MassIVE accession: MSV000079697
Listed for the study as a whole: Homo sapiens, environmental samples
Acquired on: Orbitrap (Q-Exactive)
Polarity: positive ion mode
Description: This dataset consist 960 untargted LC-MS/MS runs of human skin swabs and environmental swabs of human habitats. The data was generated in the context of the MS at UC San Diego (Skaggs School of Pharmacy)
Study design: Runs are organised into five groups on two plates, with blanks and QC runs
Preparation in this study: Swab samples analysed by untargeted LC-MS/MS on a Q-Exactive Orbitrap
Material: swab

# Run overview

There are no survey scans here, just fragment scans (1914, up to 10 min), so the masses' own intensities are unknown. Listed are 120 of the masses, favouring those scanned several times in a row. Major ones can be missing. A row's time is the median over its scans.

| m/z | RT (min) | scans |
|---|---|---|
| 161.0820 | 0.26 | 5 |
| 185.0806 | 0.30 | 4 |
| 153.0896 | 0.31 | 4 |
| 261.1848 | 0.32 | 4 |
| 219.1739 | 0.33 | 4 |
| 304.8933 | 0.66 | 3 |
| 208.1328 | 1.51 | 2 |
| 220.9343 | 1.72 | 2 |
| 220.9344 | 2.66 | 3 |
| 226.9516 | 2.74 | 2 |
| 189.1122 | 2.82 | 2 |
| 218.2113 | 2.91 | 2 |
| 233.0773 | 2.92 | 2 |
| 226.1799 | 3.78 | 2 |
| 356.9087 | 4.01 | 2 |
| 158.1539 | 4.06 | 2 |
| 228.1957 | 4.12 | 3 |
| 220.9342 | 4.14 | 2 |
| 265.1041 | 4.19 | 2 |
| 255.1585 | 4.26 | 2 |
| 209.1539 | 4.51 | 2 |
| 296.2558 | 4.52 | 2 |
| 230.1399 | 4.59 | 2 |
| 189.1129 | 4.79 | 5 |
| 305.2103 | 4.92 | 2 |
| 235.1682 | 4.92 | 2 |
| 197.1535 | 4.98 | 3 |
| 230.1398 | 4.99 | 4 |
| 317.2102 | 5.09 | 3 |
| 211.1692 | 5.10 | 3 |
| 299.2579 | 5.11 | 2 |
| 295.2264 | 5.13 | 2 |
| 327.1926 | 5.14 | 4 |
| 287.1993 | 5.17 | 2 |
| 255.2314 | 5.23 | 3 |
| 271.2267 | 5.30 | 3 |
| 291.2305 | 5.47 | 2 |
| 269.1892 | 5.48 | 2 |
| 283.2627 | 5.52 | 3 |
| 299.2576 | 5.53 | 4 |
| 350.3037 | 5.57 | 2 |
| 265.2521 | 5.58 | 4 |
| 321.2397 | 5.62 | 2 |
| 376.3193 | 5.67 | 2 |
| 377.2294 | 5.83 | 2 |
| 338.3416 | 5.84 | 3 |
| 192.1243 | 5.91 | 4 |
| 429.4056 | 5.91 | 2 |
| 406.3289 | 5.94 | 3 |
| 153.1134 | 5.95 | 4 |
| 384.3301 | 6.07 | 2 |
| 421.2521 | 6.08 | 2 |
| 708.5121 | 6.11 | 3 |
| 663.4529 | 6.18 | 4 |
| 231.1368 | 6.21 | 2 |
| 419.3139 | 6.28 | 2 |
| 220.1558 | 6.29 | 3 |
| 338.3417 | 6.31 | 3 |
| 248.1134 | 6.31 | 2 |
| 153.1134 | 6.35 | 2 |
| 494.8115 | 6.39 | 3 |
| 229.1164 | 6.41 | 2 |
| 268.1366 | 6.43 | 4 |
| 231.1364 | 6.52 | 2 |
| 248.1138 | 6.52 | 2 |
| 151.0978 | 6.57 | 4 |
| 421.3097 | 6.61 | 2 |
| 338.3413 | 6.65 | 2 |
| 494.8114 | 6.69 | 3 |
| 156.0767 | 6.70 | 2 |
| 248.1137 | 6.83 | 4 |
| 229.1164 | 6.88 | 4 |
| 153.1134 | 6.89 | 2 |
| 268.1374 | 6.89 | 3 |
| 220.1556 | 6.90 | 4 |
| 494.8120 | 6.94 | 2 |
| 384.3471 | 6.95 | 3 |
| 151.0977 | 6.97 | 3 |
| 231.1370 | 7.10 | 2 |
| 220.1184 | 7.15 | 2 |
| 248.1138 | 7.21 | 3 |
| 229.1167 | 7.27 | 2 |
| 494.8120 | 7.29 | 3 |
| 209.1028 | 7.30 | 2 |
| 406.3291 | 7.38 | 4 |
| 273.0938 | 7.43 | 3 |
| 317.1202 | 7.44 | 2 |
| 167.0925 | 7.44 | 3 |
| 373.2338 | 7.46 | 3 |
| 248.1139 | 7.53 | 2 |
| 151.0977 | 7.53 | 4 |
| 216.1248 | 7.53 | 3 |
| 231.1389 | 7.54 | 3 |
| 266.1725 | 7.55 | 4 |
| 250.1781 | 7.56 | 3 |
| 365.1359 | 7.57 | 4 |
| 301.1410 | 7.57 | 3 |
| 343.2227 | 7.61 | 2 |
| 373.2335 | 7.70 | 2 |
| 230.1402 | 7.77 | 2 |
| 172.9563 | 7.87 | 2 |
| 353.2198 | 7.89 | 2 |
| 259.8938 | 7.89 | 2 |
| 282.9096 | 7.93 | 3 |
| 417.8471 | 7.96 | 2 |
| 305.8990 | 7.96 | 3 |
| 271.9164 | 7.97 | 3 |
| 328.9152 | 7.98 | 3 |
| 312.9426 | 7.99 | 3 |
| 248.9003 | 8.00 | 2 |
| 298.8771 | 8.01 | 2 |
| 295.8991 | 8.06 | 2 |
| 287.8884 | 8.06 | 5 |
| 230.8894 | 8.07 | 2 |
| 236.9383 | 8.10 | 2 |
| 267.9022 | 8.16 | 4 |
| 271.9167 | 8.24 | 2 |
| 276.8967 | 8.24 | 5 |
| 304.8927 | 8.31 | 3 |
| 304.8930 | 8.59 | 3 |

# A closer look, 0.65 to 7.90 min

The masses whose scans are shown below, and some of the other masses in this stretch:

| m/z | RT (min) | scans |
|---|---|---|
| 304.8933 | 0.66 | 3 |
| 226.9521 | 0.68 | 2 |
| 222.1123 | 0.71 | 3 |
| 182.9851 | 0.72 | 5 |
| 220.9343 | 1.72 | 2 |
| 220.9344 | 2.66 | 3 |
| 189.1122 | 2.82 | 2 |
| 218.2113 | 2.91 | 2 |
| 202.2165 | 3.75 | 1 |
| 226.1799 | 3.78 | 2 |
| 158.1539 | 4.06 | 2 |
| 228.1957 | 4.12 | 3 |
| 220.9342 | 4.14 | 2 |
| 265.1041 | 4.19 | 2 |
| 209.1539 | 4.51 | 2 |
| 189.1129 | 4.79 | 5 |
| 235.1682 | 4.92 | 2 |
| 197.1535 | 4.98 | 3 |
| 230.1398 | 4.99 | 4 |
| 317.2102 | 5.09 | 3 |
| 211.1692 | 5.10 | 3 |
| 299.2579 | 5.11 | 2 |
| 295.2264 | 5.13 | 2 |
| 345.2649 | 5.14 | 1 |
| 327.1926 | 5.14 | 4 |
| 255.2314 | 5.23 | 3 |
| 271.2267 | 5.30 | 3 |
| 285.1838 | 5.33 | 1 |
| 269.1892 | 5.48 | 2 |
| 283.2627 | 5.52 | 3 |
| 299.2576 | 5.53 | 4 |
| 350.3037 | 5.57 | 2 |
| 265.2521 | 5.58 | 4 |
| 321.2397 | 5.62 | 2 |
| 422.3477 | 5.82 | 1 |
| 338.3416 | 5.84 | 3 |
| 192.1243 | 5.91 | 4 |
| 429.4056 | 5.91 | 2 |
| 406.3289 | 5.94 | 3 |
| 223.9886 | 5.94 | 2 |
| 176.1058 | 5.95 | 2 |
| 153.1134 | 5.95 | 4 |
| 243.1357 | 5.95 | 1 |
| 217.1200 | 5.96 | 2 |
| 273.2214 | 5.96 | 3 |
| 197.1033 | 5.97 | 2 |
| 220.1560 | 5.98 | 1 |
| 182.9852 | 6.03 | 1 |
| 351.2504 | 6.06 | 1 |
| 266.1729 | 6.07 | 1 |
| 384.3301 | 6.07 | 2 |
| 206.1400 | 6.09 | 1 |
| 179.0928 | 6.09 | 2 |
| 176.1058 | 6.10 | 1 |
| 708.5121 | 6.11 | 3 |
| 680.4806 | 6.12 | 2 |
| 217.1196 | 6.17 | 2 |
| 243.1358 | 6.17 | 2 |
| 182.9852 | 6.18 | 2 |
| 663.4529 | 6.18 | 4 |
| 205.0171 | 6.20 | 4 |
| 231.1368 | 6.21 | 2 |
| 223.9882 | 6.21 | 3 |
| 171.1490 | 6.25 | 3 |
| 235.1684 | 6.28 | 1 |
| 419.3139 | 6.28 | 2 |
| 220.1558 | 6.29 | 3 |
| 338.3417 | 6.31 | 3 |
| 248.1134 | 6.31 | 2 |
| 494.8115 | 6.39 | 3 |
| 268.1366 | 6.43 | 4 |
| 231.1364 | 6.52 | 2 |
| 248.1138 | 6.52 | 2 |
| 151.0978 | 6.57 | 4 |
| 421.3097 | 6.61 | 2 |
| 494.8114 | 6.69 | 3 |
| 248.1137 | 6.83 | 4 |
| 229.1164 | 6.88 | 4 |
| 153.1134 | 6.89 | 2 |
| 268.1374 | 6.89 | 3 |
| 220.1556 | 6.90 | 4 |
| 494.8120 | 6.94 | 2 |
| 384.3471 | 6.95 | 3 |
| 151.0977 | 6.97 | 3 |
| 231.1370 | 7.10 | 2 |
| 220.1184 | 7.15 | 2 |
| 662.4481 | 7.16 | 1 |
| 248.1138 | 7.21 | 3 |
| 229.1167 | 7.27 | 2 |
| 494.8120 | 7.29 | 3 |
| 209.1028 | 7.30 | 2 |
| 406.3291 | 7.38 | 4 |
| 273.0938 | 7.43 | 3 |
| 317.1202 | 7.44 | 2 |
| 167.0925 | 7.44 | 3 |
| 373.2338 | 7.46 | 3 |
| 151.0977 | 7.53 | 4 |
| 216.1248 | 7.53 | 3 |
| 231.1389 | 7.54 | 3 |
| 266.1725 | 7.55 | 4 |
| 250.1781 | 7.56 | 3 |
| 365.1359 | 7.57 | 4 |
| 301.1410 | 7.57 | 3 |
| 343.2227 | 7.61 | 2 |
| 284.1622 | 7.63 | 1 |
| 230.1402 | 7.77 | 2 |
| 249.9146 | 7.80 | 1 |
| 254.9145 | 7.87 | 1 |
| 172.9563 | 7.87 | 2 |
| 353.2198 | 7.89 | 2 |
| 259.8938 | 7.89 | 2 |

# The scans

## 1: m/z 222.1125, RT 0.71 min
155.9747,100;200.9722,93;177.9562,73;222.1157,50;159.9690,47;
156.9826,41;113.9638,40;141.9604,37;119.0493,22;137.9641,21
The ion is C12H16NO3+. A better scan would help confirm this. Much of the strong signal is not assigned to this ion.

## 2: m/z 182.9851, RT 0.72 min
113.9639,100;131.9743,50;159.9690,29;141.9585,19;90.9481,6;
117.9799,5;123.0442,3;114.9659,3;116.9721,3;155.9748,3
Reads as inorganic or metal-containing ion. Confidence 0.80.

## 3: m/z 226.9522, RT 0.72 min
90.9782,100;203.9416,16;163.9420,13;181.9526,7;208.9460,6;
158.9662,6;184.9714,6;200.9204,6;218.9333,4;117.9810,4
Reads as salt cluster ion. Confidence 0.80.

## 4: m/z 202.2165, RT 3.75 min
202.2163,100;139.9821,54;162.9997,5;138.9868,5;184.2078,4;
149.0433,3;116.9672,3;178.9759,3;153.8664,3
Best ion formula, uncertain: C12H28NO+. A better scan would help confirm this.

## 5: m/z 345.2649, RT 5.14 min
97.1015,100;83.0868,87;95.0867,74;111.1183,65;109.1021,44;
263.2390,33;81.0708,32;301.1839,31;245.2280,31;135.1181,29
By mass alone: 97.1015 C7H13+. Formula: undetermined. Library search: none.

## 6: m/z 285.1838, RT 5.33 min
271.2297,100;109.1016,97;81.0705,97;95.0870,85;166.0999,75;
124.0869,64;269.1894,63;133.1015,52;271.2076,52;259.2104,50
By mass alone: 133.1015 C10H13+, 124.0869 C6H10N3+, 109.1016 C8H13+, 81.0705 C6H9+. Formula: undetermined. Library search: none.

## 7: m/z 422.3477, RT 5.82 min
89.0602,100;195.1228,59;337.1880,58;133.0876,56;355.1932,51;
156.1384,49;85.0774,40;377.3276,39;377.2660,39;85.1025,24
Best ion formula, uncertain: C22H48NO6+. A better scan would help confirm this.

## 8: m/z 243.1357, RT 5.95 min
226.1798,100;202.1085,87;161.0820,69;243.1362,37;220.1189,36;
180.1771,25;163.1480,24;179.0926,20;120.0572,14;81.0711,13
The ion is C12H15N6+. Another ion of the same compound would help confirm this. Much of the strong signal is not assigned to this ion.

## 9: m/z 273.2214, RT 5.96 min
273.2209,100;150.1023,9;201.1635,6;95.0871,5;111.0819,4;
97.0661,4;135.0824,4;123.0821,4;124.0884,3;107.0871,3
The ion is C19H29O+. A better scan would help confirm this.

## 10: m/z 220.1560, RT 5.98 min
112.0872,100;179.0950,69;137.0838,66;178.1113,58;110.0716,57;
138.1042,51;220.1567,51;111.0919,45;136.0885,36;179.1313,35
By mass alone: 112.0872 C5H10N3+, 111.0919 C6H11N2+, 110.0716 C5H8N3+. Formula: undetermined. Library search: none.

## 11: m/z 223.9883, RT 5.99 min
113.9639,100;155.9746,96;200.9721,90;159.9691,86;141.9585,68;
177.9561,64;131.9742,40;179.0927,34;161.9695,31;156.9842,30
Reads as inorganic or metal-containing ion. Confidence 0.80.

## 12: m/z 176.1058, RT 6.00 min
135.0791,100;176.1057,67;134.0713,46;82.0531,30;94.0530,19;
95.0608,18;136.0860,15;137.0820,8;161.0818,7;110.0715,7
By mass alone: 161.0818 C7H13O4+, 134.0713 C7H8N3+, 110.0715 C5H8N3+. Formula: undetermined. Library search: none.

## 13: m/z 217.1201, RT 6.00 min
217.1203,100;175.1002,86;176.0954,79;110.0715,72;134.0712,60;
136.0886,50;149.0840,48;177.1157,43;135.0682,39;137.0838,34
Best ion formula, uncertain: C10H13N6+. A better scan would help confirm this. Much of the strong signal is not assigned to this ion.

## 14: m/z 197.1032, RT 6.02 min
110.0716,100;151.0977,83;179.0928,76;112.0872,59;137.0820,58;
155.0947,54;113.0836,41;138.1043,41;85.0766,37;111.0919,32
Ion C8H13N4O2+, likely [M+H]+ of C8H12N4O2; structure open. Confidence 0.84.
Structure candidates for C8H12N4O2 [M+H]+, most likely first:
- 2-acetamido-3-(1H-imidazol-5-yl)propanamide, CC(=O)NC(Cc1cnc[nH]1)C(N)=O: 9%
- N-acetyl-2-amino-3-(1H-imidazol-5-yl)propanamide, CC(=O)NC(=O)C(N)Cc1cnc[nH]1: 6%
- CC(=N)NC(Cc1cnc[nH]1)C(=O)O (in silico): 3%
- other: 82%
Annotated peaks:
- m/z 85.0766 C4H9N2+ (loss of C4H4N2O2)
- m/z 110.0716 C5H8N3+ (loss of C3H5NO2)
- m/z 111.0919 C6H11N2+ (loss of C2H2N2O2)
- m/z 112.0872 C5H10N3+ (loss of C3H3NO2)
- m/z 137.0820 C6H9N4+ (loss of C2H4O2)
- m/z 151.0977 C7H11N4+ (loss of CH2O2)
- m/z 179.0928 C8H11N4O+ (loss of H2O)

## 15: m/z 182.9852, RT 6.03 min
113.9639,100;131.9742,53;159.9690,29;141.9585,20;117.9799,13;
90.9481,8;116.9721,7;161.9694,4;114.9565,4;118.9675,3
Reads as inorganic or metal-containing ion. Confidence 0.80.

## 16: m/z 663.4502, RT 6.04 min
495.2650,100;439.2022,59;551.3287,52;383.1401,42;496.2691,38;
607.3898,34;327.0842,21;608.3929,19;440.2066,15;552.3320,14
The ion is C42H64O4P+.

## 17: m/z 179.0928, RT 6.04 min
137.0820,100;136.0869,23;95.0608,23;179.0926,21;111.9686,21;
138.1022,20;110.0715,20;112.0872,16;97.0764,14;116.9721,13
Ion C8H11N4O+, likely [M+H]+ of C8H10N4O; structure open. Confidence 0.82.
Annotated peaks:
- m/z 95.0608 C5H7N2+ (loss of C3H4N2O)
- m/z 97.0764 C5H9N2+ (loss of C3H2N2O)
- m/z 110.0715 C5H8N3+ (loss of C3H3NO)
- m/z 112.0872 C5H10N3+ (loss of C3HNO)
- m/z 136.0869 C7H10N3+ (loss of HNCO)
- m/z 137.0820 C6H9N4+ (loss of C2H2O)
- m/z 179.0926 C8H11N4O+ (precursor)

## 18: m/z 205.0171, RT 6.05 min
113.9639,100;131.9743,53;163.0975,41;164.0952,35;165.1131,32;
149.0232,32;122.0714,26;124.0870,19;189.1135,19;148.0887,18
Reads as iron adduct ion (FeC7H9N4+). A better scan would help confirm this. Confidence 0.84.

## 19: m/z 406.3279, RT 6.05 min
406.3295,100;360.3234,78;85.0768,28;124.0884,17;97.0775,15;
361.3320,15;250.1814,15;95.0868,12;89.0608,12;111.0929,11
Best ion formula, uncertain: C23H45NNaO3+. Another ion of the same compound would help confirm this.

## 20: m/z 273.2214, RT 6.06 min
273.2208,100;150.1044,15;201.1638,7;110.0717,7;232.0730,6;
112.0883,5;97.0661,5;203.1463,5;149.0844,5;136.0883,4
The ion is C19H29O+. A better scan would help confirm this.

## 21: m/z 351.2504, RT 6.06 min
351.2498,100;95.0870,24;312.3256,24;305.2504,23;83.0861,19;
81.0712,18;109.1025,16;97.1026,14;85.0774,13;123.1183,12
The ion is C19H36NaO4+. Another ion of the same compound would help confirm this.

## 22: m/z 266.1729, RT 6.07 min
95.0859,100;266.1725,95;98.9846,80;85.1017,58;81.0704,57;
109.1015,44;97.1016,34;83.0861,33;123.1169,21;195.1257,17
By mass alone: 123.1169 C9H15+, 109.1015 C8H13+, 97.1016 C7H13+, 95.0859 C7H11+, 85.1017 C6H13+, 83.0861 C6H11+, 81.0704 C6H9+. Formula: undetermined. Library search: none.

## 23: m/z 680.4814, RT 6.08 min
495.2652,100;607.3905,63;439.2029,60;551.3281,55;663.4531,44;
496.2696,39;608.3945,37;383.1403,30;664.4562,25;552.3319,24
The ion is C42H67NO4P+.

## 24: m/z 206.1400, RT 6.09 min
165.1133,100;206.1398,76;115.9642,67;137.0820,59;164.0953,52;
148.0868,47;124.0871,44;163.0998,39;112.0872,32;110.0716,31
Best ion formula, uncertain: C10H16N5+. Confidence 0.68.
Annotated peaks:
- m/z 110.0716 C5H8N3+ (loss of C5H8N2)
- m/z 112.0872 C5H10N3+ (loss of C5H6N2)
- m/z 124.0871 C6H10N3+ (loss of C4H6N2)
- m/z 137.0820 C6H9N4+ (loss of C4H7N)
- m/z 148.0868 C8H10N3+ (loss of C2H6N2)
- m/z 165.1133 C8H13N4+ (loss of C2H3N)
- m/z 206.1398 C10H16N5+ (precursor)

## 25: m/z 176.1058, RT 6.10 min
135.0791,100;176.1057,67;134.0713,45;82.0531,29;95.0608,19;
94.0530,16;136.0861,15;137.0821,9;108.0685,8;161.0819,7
By mass alone: 134.0713 C7H8N3+. Formula: undetermined. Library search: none.

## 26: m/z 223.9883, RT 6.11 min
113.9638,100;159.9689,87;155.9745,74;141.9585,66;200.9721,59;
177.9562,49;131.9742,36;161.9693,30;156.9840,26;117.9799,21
Reads as inorganic or metal-containing ion. Confidence 0.80.

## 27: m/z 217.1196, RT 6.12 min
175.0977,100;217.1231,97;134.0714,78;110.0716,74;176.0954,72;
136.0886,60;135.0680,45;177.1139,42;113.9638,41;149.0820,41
By mass alone: 134.0714 C7H8N3+, 110.0716 C5H8N3+. Formula: undetermined. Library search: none.

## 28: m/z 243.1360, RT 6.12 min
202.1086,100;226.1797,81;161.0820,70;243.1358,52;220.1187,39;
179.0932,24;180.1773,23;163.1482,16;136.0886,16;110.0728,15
By mass alone: 163.1482 C12H19+. Formula: undetermined. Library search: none.

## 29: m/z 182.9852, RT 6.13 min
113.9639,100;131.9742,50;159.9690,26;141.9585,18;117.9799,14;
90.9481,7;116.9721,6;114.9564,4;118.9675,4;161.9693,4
Reads as inorganic or metal-containing ion. Confidence 0.80.

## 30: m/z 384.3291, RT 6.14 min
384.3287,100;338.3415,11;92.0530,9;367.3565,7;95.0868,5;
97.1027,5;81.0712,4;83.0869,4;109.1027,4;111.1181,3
Best ion formula, uncertain: C23H46NOS+. The call may need more than this one scan.

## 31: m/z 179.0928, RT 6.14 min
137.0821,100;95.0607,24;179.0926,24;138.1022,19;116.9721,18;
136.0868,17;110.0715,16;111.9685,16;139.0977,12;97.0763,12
Ion C8H11N4O+, likely [M+H]+ of C8H10N4O; structure open. Confidence 0.83.
Annotated peaks:
- m/z 95.0607 C5H7N2+ (loss of C3H4N2O)
- m/z 97.0763 C5H9N2+ (loss of C3H2N2O)
- m/z 110.0715 C5H8N3+ (loss of C3H3NO)
- m/z 136.0868 C7H10N3+ (loss of HNCO)
- m/z 137.0821 C6H9N4+ (loss of C2H2O)
- m/z 179.0926 C8H11N4O+ (precursor)

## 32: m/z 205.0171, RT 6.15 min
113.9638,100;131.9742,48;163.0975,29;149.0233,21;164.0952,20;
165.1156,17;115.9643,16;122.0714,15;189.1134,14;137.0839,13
Reads as iron adduct ion (FeC7H9N4+). A better scan would help confirm this. Confidence 0.75.

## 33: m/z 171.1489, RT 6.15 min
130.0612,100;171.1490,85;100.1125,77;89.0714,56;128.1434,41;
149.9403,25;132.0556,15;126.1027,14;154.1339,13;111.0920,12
Best ion formula, uncertain: C9H19N2O+. Confidence 0.64.
Annotated peaks:
- m/z 89.0714 C3H9N2O+ (loss of C6H10)
- m/z 100.1125 C6H14N+ (loss of C3H5NO)
- m/z 111.0920 C6H11N2+ (loss of C3H8O)
- m/z 128.1434 C8H18N+ (loss of HNCO)
- m/z 171.1490 C9H19N2O+ (precursor)

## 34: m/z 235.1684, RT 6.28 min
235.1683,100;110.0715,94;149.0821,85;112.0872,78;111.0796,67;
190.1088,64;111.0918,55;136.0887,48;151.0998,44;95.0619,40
By mass alone: 149.0821 C7H9N4+, 112.0872 C5H10N3+, 110.0715 C5H8N3+. Formula: undetermined. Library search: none.

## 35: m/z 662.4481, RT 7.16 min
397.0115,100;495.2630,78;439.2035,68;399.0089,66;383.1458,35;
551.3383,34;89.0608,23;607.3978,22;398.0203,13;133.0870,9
Best ion formula, uncertain: C34H64NO11+. The call may need more than this one scan.

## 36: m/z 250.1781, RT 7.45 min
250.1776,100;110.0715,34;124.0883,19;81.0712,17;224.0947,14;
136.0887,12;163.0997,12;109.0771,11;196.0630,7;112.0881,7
Formula: undetermined. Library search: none.

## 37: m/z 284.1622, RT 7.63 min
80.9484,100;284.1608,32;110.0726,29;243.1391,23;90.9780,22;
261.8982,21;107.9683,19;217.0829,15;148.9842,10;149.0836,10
Best ion formula, uncertain: C16H23NNaO2+. Another ion of the same compound would help confirm this.

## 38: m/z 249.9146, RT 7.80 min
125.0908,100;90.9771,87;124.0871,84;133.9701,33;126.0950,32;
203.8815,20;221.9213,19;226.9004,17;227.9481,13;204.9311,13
Precursor loses CO to 221.9213. Formula: undetermined. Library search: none.

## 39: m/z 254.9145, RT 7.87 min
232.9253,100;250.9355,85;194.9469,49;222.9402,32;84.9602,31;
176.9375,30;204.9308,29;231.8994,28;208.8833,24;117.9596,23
Reads as inorganic or metal-containing ion. Confidence 0.80.

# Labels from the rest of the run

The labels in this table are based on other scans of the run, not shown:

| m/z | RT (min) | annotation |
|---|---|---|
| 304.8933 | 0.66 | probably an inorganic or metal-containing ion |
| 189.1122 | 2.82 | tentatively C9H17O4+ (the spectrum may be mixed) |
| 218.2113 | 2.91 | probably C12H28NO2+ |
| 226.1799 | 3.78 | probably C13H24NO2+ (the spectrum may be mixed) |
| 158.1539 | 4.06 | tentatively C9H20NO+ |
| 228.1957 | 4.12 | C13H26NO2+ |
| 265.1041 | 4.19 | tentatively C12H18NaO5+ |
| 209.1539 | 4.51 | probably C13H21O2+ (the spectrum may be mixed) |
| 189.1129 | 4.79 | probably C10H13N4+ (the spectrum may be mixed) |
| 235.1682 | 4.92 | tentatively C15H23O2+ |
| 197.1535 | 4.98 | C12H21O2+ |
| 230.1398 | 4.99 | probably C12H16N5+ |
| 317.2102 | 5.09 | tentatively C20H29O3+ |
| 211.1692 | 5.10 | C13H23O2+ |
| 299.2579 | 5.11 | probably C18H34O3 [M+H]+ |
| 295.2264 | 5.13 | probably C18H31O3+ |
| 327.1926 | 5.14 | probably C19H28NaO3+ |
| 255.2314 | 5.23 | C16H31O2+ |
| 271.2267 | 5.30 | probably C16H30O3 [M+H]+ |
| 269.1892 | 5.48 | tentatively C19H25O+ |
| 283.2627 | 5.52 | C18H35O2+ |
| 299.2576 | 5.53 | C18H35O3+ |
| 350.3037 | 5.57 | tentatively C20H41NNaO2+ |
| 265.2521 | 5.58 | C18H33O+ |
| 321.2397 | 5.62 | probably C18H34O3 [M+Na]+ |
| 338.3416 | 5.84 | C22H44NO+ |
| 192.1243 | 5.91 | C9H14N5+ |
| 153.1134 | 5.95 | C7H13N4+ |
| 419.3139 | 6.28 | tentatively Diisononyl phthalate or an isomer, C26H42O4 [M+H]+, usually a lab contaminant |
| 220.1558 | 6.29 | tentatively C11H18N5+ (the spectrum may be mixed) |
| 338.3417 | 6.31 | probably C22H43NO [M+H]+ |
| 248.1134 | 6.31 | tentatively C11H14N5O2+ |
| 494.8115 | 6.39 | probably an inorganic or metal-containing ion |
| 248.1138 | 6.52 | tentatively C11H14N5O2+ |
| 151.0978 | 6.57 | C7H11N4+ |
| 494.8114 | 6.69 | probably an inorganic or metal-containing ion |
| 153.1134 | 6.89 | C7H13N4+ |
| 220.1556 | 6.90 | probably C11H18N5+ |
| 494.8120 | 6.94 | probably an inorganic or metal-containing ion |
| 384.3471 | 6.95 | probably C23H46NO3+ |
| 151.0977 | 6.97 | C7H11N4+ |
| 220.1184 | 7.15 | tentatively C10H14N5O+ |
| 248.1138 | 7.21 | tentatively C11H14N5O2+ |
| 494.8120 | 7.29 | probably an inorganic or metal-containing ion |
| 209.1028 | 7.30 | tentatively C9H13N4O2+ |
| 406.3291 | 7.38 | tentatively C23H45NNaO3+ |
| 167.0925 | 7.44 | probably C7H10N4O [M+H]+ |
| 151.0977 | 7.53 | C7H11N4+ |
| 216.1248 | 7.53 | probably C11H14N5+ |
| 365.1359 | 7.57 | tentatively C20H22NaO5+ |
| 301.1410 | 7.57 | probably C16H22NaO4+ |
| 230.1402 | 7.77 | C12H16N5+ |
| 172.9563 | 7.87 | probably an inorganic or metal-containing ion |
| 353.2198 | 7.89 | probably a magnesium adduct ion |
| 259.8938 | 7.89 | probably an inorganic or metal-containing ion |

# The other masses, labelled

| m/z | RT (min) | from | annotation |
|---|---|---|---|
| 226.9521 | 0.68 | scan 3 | probably a salt cluster ion |
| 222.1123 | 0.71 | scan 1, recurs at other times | probably C12H16NO3+ (the spectrum may be mixed) (perhaps background, or a peak's tail) |
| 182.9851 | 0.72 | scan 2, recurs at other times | probably an inorganic or metal-containing ion (perhaps background, or a peak's tail) |
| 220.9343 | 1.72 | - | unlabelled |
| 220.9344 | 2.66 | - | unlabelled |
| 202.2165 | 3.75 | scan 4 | tentatively C12H28NO+ |
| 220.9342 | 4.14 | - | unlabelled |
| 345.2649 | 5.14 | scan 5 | unlabelled |
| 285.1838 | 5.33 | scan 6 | unlabelled |
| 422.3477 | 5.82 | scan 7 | tentatively C22H48NO6+ |
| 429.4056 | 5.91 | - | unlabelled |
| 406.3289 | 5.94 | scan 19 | tentatively C23H45NNaO3+ |
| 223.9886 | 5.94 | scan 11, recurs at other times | probably an inorganic or metal-containing ion (perhaps background, or a peak's tail) |
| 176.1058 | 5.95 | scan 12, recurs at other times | unlabelled (perhaps background, or a peak's tail) |
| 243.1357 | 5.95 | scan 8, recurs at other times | probably C12H15N6+ (the spectrum may be mixed) (perhaps background, or a peak's tail) |
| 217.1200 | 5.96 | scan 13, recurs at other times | tentatively C10H13N6+ (the spectrum may be mixed) (perhaps background, or a peak's tail) |
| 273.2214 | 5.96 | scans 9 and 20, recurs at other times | probably C19H29O+ (perhaps background, or a peak's tail) |
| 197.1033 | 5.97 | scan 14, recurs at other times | probably C8H12N4O2 [M+H]+ (perhaps background, or a peak's tail) |
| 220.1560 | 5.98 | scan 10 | unlabelled |
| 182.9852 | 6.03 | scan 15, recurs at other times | probably an inorganic or metal-containing ion (perhaps background, or a peak's tail) |
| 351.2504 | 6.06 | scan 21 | probably C19H36NaO4+ |
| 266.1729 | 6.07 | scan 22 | unlabelled |
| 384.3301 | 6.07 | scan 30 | tentatively C23H46NOS+ |
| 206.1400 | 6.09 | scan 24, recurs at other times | tentatively C10H16N5+ (perhaps background, or a peak's tail) |
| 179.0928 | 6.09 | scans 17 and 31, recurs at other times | probably C8H10N4O [M+H]+ (perhaps background, or a peak's tail) |
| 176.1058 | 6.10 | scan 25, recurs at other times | unlabelled (perhaps background, or a peak's tail) |
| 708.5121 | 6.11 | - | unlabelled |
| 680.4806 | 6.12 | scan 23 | probably C42H67NO4P+ |
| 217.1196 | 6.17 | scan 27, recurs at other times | unlabelled (perhaps background, or a peak's tail) |
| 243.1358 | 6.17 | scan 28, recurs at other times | unlabelled (perhaps background, or a peak's tail) |
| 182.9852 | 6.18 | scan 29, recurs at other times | probably an inorganic or metal-containing ion (perhaps background, or a peak's tail) |
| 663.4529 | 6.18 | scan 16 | probably C42H64O4P+ |
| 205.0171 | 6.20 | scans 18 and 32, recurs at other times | probably an iron adduct ion (perhaps background, or a peak's tail) |
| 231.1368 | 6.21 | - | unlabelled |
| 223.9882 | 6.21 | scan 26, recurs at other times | probably an inorganic or metal-containing ion (perhaps background, or a peak's tail) |
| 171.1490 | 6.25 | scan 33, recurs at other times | tentatively C9H19N2O+ (perhaps background, or a peak's tail) |
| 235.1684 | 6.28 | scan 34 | unlabelled |
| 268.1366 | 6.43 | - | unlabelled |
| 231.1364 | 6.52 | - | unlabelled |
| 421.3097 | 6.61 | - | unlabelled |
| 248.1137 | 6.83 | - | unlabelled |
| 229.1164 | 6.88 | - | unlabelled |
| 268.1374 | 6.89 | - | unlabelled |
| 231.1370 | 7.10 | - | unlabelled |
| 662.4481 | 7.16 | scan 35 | tentatively C34H64NO11+ |
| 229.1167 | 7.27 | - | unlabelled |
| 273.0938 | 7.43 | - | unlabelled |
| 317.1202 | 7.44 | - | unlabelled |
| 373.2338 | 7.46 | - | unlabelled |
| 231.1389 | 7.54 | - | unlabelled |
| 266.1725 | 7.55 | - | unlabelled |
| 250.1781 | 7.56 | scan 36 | unlabelled |
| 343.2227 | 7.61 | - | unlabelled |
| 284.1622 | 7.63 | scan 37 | tentatively C16H23NNaO2+ |
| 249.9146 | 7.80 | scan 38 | unlabelled |
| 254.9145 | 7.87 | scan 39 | probably an inorganic or metal-containing ion |